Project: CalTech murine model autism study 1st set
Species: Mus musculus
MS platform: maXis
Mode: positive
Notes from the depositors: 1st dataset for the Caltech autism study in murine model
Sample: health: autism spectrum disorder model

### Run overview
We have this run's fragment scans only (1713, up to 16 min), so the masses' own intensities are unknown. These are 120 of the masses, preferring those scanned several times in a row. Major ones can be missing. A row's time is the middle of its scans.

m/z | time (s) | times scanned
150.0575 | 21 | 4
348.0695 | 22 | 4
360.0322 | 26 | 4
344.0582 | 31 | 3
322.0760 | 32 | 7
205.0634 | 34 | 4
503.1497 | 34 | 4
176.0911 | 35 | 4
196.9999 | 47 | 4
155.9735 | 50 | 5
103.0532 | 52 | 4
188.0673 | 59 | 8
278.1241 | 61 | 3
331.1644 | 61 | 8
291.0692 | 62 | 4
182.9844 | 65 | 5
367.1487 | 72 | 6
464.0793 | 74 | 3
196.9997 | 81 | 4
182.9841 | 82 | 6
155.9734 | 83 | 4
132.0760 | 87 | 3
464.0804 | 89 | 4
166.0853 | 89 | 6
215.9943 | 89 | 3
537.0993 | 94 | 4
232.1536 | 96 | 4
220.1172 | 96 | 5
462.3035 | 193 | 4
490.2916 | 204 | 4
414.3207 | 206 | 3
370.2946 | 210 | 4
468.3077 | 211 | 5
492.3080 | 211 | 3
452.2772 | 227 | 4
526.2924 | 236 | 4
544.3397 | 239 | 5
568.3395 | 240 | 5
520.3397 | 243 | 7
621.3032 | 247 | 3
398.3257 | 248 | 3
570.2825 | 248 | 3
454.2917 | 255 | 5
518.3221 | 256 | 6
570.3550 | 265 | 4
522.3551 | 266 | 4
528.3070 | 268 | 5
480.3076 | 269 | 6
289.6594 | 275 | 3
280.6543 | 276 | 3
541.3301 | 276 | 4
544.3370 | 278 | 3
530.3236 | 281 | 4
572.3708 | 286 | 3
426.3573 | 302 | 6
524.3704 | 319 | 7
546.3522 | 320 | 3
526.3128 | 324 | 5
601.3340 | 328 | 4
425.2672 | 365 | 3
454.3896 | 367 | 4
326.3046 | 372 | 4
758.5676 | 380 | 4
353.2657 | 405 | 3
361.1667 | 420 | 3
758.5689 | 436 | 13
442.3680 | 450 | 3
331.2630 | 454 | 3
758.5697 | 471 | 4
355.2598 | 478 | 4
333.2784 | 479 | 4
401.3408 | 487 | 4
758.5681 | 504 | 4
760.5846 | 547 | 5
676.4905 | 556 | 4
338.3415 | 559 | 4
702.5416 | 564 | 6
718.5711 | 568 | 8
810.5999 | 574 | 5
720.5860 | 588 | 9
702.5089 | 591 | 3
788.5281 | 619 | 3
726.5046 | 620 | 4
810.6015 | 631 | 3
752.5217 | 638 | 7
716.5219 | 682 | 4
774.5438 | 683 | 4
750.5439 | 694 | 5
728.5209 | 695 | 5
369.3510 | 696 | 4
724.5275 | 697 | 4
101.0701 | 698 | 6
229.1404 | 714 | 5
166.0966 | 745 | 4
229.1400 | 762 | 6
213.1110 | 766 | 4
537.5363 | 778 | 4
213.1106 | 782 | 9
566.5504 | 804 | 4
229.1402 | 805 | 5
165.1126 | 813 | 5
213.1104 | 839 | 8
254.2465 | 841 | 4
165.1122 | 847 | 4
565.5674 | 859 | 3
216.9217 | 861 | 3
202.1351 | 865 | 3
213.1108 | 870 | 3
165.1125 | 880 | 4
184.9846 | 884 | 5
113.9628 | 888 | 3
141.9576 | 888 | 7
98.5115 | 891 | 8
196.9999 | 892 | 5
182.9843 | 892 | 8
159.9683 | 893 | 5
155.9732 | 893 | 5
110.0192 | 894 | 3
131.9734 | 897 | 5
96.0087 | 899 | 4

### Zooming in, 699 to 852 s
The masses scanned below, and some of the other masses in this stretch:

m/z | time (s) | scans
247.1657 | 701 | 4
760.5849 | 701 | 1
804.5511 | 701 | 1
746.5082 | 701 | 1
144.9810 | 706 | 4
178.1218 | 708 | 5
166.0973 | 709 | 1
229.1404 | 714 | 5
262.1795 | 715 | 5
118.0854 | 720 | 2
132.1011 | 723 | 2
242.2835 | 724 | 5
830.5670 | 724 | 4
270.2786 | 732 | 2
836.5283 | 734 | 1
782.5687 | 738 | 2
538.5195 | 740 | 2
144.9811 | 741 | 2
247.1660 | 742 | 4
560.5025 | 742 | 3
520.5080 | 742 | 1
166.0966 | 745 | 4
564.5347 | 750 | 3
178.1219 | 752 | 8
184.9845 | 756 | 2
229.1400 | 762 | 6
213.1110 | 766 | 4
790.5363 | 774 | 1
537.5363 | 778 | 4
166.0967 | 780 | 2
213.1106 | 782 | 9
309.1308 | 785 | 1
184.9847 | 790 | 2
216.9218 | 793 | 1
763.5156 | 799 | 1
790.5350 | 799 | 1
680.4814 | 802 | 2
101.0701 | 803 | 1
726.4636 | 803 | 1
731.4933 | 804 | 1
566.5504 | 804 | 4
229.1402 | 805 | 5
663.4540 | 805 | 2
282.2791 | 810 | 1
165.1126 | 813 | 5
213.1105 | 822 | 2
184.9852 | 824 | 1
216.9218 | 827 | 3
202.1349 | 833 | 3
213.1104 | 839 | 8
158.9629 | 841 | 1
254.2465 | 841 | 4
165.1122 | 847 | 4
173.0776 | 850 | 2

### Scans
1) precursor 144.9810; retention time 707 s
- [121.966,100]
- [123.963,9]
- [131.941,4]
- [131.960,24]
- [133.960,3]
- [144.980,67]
Reads as inorganic or metal-containing ion. (p = 0.80)

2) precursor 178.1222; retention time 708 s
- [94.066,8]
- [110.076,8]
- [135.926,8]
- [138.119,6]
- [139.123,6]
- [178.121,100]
Best ion formula, uncertain: C11H16NO+.

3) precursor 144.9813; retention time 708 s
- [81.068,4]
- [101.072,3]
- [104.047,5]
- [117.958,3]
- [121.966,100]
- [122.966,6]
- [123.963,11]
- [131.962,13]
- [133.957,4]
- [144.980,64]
Reads as inorganic or metal-containing ion. (p = 0.80)

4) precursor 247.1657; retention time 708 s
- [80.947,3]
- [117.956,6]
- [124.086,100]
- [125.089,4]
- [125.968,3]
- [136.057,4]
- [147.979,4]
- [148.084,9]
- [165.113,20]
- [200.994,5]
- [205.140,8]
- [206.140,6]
Best ion formula, uncertain: C12H19N6+. This scan alone may not settle the call. (p = 0.90).
Fragment ions: m/z 124.086 C6H10N3+ | m/z 165.113 C8H13N4+ (loss of C4H6N2) | m/z 206.140 C10H16N5+ (loss of C2H3N)

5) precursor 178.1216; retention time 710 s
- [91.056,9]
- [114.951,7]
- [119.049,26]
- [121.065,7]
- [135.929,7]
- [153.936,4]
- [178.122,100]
Ion formula C11H16NO+; adduct and structure open. This scan alone may not settle the call. (p = 0.95).
Fragment ions: m/z 119.049 C8H7O+ (loss of C3H9N) | m/z 121.065 C8H9O+ (loss of C3H7N) | m/z 178.122 C11H16NO+ precursor

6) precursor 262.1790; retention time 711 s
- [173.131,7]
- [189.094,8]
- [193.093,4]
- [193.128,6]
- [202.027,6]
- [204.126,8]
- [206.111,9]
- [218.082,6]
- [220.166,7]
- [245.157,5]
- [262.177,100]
Best ion formula, uncertain: C16H24NO2+.

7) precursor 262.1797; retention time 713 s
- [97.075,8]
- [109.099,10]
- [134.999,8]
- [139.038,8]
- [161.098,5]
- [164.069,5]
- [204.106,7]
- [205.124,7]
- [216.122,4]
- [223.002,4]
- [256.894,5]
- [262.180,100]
Ion formula C16H24NO2+; adduct and structure open. This scan alone may not settle the call.

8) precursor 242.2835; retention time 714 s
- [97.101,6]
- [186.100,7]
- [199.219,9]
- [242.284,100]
Ion formula C16H36N+; adduct and structure open.

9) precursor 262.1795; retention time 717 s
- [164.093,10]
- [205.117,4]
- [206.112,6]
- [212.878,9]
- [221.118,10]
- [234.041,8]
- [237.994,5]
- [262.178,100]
Best ion formula, uncertain: C16H24NO2+. This scan alone may not settle the call.

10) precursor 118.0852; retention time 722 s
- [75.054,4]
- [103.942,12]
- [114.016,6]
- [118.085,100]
Best ion formula, uncertain: C5H12NO2+. This scan alone may not settle the call.

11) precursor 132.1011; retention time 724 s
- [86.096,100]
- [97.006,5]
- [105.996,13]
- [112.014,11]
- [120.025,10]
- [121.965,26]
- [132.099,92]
Precursor loses CH2O2 to 86.096. Low-mass fragments fit 86.096 C5H12N+. Ranked ion formulas (unconfirmed): C6H14NO2+, score 0.40.

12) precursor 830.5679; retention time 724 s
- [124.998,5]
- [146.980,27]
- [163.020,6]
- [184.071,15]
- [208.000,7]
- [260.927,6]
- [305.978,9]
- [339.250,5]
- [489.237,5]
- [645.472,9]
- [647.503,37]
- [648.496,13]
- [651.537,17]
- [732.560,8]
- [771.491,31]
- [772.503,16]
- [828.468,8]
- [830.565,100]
Tentatively the lipid PC 40:8 (C48H80NO8P, [M+H]+). (p = 0.56).
Fragment ions: m/z 184.071 C5H15NO4P+ | m/z 208.000 C5H7NO6P+ | m/z 339.250 C20H35O4+ | m/z 489.237 C27H38O6P+ | m/z 771.491 C45H72O8P+ (loss of C3H9N) | m/z 772.503 C45H73O8P+• | m/z 830.565 C48H81NO8P+ precursor

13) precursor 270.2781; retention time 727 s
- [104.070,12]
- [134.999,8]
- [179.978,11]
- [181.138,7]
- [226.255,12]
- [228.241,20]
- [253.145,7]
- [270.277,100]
Ion formula C17H36NO+; adduct and structure open. This scan alone may not settle the call.

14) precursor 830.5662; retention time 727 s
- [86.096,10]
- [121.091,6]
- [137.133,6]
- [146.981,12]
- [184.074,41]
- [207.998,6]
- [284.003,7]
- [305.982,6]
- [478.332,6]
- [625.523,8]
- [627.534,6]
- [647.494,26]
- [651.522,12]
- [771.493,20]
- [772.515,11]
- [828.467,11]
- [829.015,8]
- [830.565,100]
Best ion formula, uncertain: C48H81NO8P+. (p = 0.74). Likely class: Glycerophospholipids.
Fragment ions: m/z 86.096 C5H12N+ | m/z 771.493 C45H72O8P+ (loss of C3H9N) | m/z 830.565 C48H81NO8P+ precursor

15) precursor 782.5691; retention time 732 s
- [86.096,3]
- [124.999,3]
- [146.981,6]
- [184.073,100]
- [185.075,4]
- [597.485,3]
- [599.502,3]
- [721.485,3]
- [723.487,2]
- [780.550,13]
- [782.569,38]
Best ion formula, uncertain: C44H81NO8P+. (p = 0.70). Likely class: Glycerophospholipids.
Fragment ions: m/z 184.073 C5H15NO4P+ | m/z 782.569 C44H81NO8P+ precursor

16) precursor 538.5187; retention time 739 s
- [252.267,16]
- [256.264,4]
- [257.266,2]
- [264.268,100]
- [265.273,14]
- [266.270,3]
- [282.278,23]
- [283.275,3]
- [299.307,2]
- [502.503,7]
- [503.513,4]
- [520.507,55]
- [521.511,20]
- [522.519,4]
Lipid: Cer 18:1;O2/16:0 (C34H67NO3, [M+H]+).
Fragment ions: m/z 252.267 C17H34N+ | m/z 264.268 C18H34N+ | m/z 282.278 C18H36NO+ | m/z 520.507 C34H66NO2+ (loss of H2O)

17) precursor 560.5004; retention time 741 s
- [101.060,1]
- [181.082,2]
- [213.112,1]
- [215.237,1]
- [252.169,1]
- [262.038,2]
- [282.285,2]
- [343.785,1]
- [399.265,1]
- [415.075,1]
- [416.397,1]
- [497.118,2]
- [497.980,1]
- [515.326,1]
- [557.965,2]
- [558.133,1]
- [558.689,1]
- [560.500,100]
Elutes with scan 16, and the two masses fit one molecule, C34H67NO3, as [M+H]+ there and [M+Na]+ here. The ion is then C34H67NNaO3+.

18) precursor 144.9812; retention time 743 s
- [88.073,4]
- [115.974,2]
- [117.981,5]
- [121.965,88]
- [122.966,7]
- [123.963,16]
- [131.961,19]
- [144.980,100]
Reads as inorganic or metal-containing ion. (p = 0.80)

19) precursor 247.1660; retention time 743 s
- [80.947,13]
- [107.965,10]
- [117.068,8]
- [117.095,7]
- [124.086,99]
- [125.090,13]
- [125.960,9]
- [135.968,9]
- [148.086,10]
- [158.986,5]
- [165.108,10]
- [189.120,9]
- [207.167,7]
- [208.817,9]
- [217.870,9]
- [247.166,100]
Ion formula C12H19N6+; adduct and structure open. This scan alone may not settle the call. (p = 0.97).
Fragment ions: m/z 124.086 C6H10N3+ | m/z 148.086 C8H10N3+ (loss of C4H9N3) | m/z 247.166 C12H19N6+ precursor

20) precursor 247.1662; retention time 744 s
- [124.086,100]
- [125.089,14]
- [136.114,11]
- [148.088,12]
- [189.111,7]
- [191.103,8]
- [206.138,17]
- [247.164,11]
Ion formula C12H19N6+; adduct and structure open. This scan alone may not settle the call. (p = 0.97).
Fragment ions: m/z 124.086 C6H10N3+ | m/z 191.103 C8H11N6+ (loss of C4H8) | m/z 206.138 C10H16N5+ (loss of C2H3N) | m/z 247.164 C12H19N6+ precursor

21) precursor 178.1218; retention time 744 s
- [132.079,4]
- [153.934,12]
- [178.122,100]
Best ion formula, uncertain: C11H16NO+. This scan alone may not settle the call.

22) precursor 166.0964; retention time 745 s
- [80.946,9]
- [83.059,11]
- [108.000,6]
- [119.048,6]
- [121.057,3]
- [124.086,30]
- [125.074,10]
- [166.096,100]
Best ion formula, uncertain: C8H12N3O+. This scan alone may not settle the call.

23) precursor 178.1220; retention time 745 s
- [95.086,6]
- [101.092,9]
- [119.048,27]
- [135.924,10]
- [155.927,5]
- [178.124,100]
Precursor loses C3H9N to 119.048. Low-mass fragments fit 95.086 C7H11+.

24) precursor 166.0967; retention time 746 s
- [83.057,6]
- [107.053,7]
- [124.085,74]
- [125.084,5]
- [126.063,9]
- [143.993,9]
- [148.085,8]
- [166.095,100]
Precursor loses H2O to 148.085, C2H2O to 124.085.

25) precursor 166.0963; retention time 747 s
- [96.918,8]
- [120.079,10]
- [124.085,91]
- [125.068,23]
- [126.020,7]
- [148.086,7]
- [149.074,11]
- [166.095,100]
Best ion formula, uncertain: C8H12N3O+. This scan alone may not settle the call.

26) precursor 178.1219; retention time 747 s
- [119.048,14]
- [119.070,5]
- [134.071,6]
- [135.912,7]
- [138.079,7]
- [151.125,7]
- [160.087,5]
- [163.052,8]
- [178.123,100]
Best ion formula, uncertain: C11H16NO+.

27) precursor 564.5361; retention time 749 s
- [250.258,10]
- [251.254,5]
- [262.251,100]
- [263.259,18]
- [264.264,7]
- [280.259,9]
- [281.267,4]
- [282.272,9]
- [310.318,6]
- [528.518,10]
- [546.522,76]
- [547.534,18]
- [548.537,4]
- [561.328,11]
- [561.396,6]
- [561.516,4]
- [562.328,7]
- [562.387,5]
C36H70NO3+; most likely C36H69NO3 as [M+H]+. No structure assigned. This scan alone may not settle the call. (p = 0.75).
Fragment ions: m/z 262.251 C18H32N+ | m/z 546.522 C36H68NO2+ (loss of H2O)

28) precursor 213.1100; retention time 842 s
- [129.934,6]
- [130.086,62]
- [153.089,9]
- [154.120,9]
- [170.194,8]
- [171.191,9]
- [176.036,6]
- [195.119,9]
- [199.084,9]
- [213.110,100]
Precursor loses C2H4O2 to 153.089.

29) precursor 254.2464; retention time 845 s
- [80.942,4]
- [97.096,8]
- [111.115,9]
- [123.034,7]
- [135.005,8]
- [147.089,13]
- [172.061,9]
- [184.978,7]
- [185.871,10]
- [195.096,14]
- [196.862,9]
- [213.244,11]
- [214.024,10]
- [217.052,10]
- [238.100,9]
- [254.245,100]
Best ion formula, uncertain: C16H32NO+. This scan alone may not settle the call.

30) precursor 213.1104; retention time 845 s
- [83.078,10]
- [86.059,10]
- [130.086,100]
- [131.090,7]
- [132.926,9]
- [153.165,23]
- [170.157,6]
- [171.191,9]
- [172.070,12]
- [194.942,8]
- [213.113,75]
No annotation.

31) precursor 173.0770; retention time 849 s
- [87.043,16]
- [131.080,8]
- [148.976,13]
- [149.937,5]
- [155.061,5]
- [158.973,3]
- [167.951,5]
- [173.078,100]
The ion at 87.043 would be the monomer if this is a proton-bound dimer. Low-mass fragments fit 131.080 C5H11N2O2+.

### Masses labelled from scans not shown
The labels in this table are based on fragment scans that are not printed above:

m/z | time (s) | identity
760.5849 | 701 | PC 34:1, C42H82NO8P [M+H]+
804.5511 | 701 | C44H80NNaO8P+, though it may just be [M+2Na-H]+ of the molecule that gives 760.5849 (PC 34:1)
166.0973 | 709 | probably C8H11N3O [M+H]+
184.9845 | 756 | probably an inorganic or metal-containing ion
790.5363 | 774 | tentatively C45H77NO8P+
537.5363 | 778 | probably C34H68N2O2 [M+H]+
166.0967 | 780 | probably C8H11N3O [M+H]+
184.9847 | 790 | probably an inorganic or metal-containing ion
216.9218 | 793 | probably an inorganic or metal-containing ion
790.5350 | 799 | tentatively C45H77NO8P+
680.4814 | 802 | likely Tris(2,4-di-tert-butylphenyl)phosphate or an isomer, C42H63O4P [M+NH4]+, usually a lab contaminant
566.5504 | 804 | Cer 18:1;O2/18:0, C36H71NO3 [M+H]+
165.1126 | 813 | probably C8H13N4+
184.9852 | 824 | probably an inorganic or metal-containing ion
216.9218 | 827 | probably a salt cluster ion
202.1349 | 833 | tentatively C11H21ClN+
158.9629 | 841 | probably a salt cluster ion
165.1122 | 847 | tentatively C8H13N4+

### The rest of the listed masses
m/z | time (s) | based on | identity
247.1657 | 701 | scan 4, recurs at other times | tentatively C12H19N6+ (perhaps background, or a peak's tail)
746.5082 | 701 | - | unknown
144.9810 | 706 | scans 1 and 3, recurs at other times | probably an inorganic or metal-containing ion (perhaps background, or a peak's tail)
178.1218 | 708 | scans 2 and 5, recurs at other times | tentatively C11H16NO+ (perhaps background, or a peak's tail)
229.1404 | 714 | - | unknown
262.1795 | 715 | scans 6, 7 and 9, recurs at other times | tentatively C16H24NO2+ (perhaps background, or a peak's tail)
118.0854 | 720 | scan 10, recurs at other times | tentatively C5H12NO2+ (perhaps background, or a peak's tail)
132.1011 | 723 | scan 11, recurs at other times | unknown (perhaps background, or a peak's tail)
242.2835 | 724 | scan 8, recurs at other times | probably C16H36N+ (perhaps background, or a peak's tail)
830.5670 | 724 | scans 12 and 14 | tentatively PC 40:8, C48H80NO8P [M+H]+
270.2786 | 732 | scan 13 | probably C17H36NO+
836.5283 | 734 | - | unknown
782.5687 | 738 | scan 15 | tentatively C44H81NO8P+
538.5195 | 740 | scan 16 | Cer 18:1;O2/16:0, C34H67NO3 [M+H]+
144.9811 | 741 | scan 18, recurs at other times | probably an inorganic or metal-containing ion (perhaps background, or a peak's tail)
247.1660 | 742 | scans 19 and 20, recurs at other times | probably C12H19N6+ (perhaps background, or a peak's tail)
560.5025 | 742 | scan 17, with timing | probably [M+Na]+ of the molecule that gives 538.5195 (Cer 18:1;O2/16:0)
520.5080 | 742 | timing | probably [M+H-H2O]+ of the molecule that gives 538.5195 (Cer 18:1;O2/16:0)
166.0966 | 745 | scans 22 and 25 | tentatively C8H12N3O+
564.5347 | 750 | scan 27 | probably C36H69NO3 [M+H]+
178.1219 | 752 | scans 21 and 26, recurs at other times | tentatively C11H16NO+ (perhaps background, or a peak's tail)
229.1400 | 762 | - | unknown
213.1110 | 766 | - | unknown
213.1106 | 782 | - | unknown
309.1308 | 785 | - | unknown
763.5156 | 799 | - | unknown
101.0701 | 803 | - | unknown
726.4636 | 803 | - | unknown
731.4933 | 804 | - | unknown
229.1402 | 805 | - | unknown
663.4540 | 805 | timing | probably [M+H]+ of the molecule that gives 680.4814 (likely Tris(2,4-di-tert-butylphenyl)phosphate or an isomer), usually a lab contaminant
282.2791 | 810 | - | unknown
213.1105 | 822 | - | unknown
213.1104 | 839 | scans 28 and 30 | unknown
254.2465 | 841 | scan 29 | tentatively C16H32NO+
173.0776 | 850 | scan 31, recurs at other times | unknown (perhaps background, or a peak's tail)

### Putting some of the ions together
- At 740 s, 3 masses probably come from one molecule, Cer 18:1;O2/16:0 (C34H67NO3): 538.5195 [M+H]+, 560.5025 [M+Na]+ and 520.5080 [M+H-H2O]+.
- At 802 s, 2 masses probably come from one molecule, likely Tris(2,4-di-tert-butylphenyl)phosphate or an isomer (C42H63O4P), usually a lab contaminant: 680.4814 [M+NH4]+ and 663.4540 [M+H]+.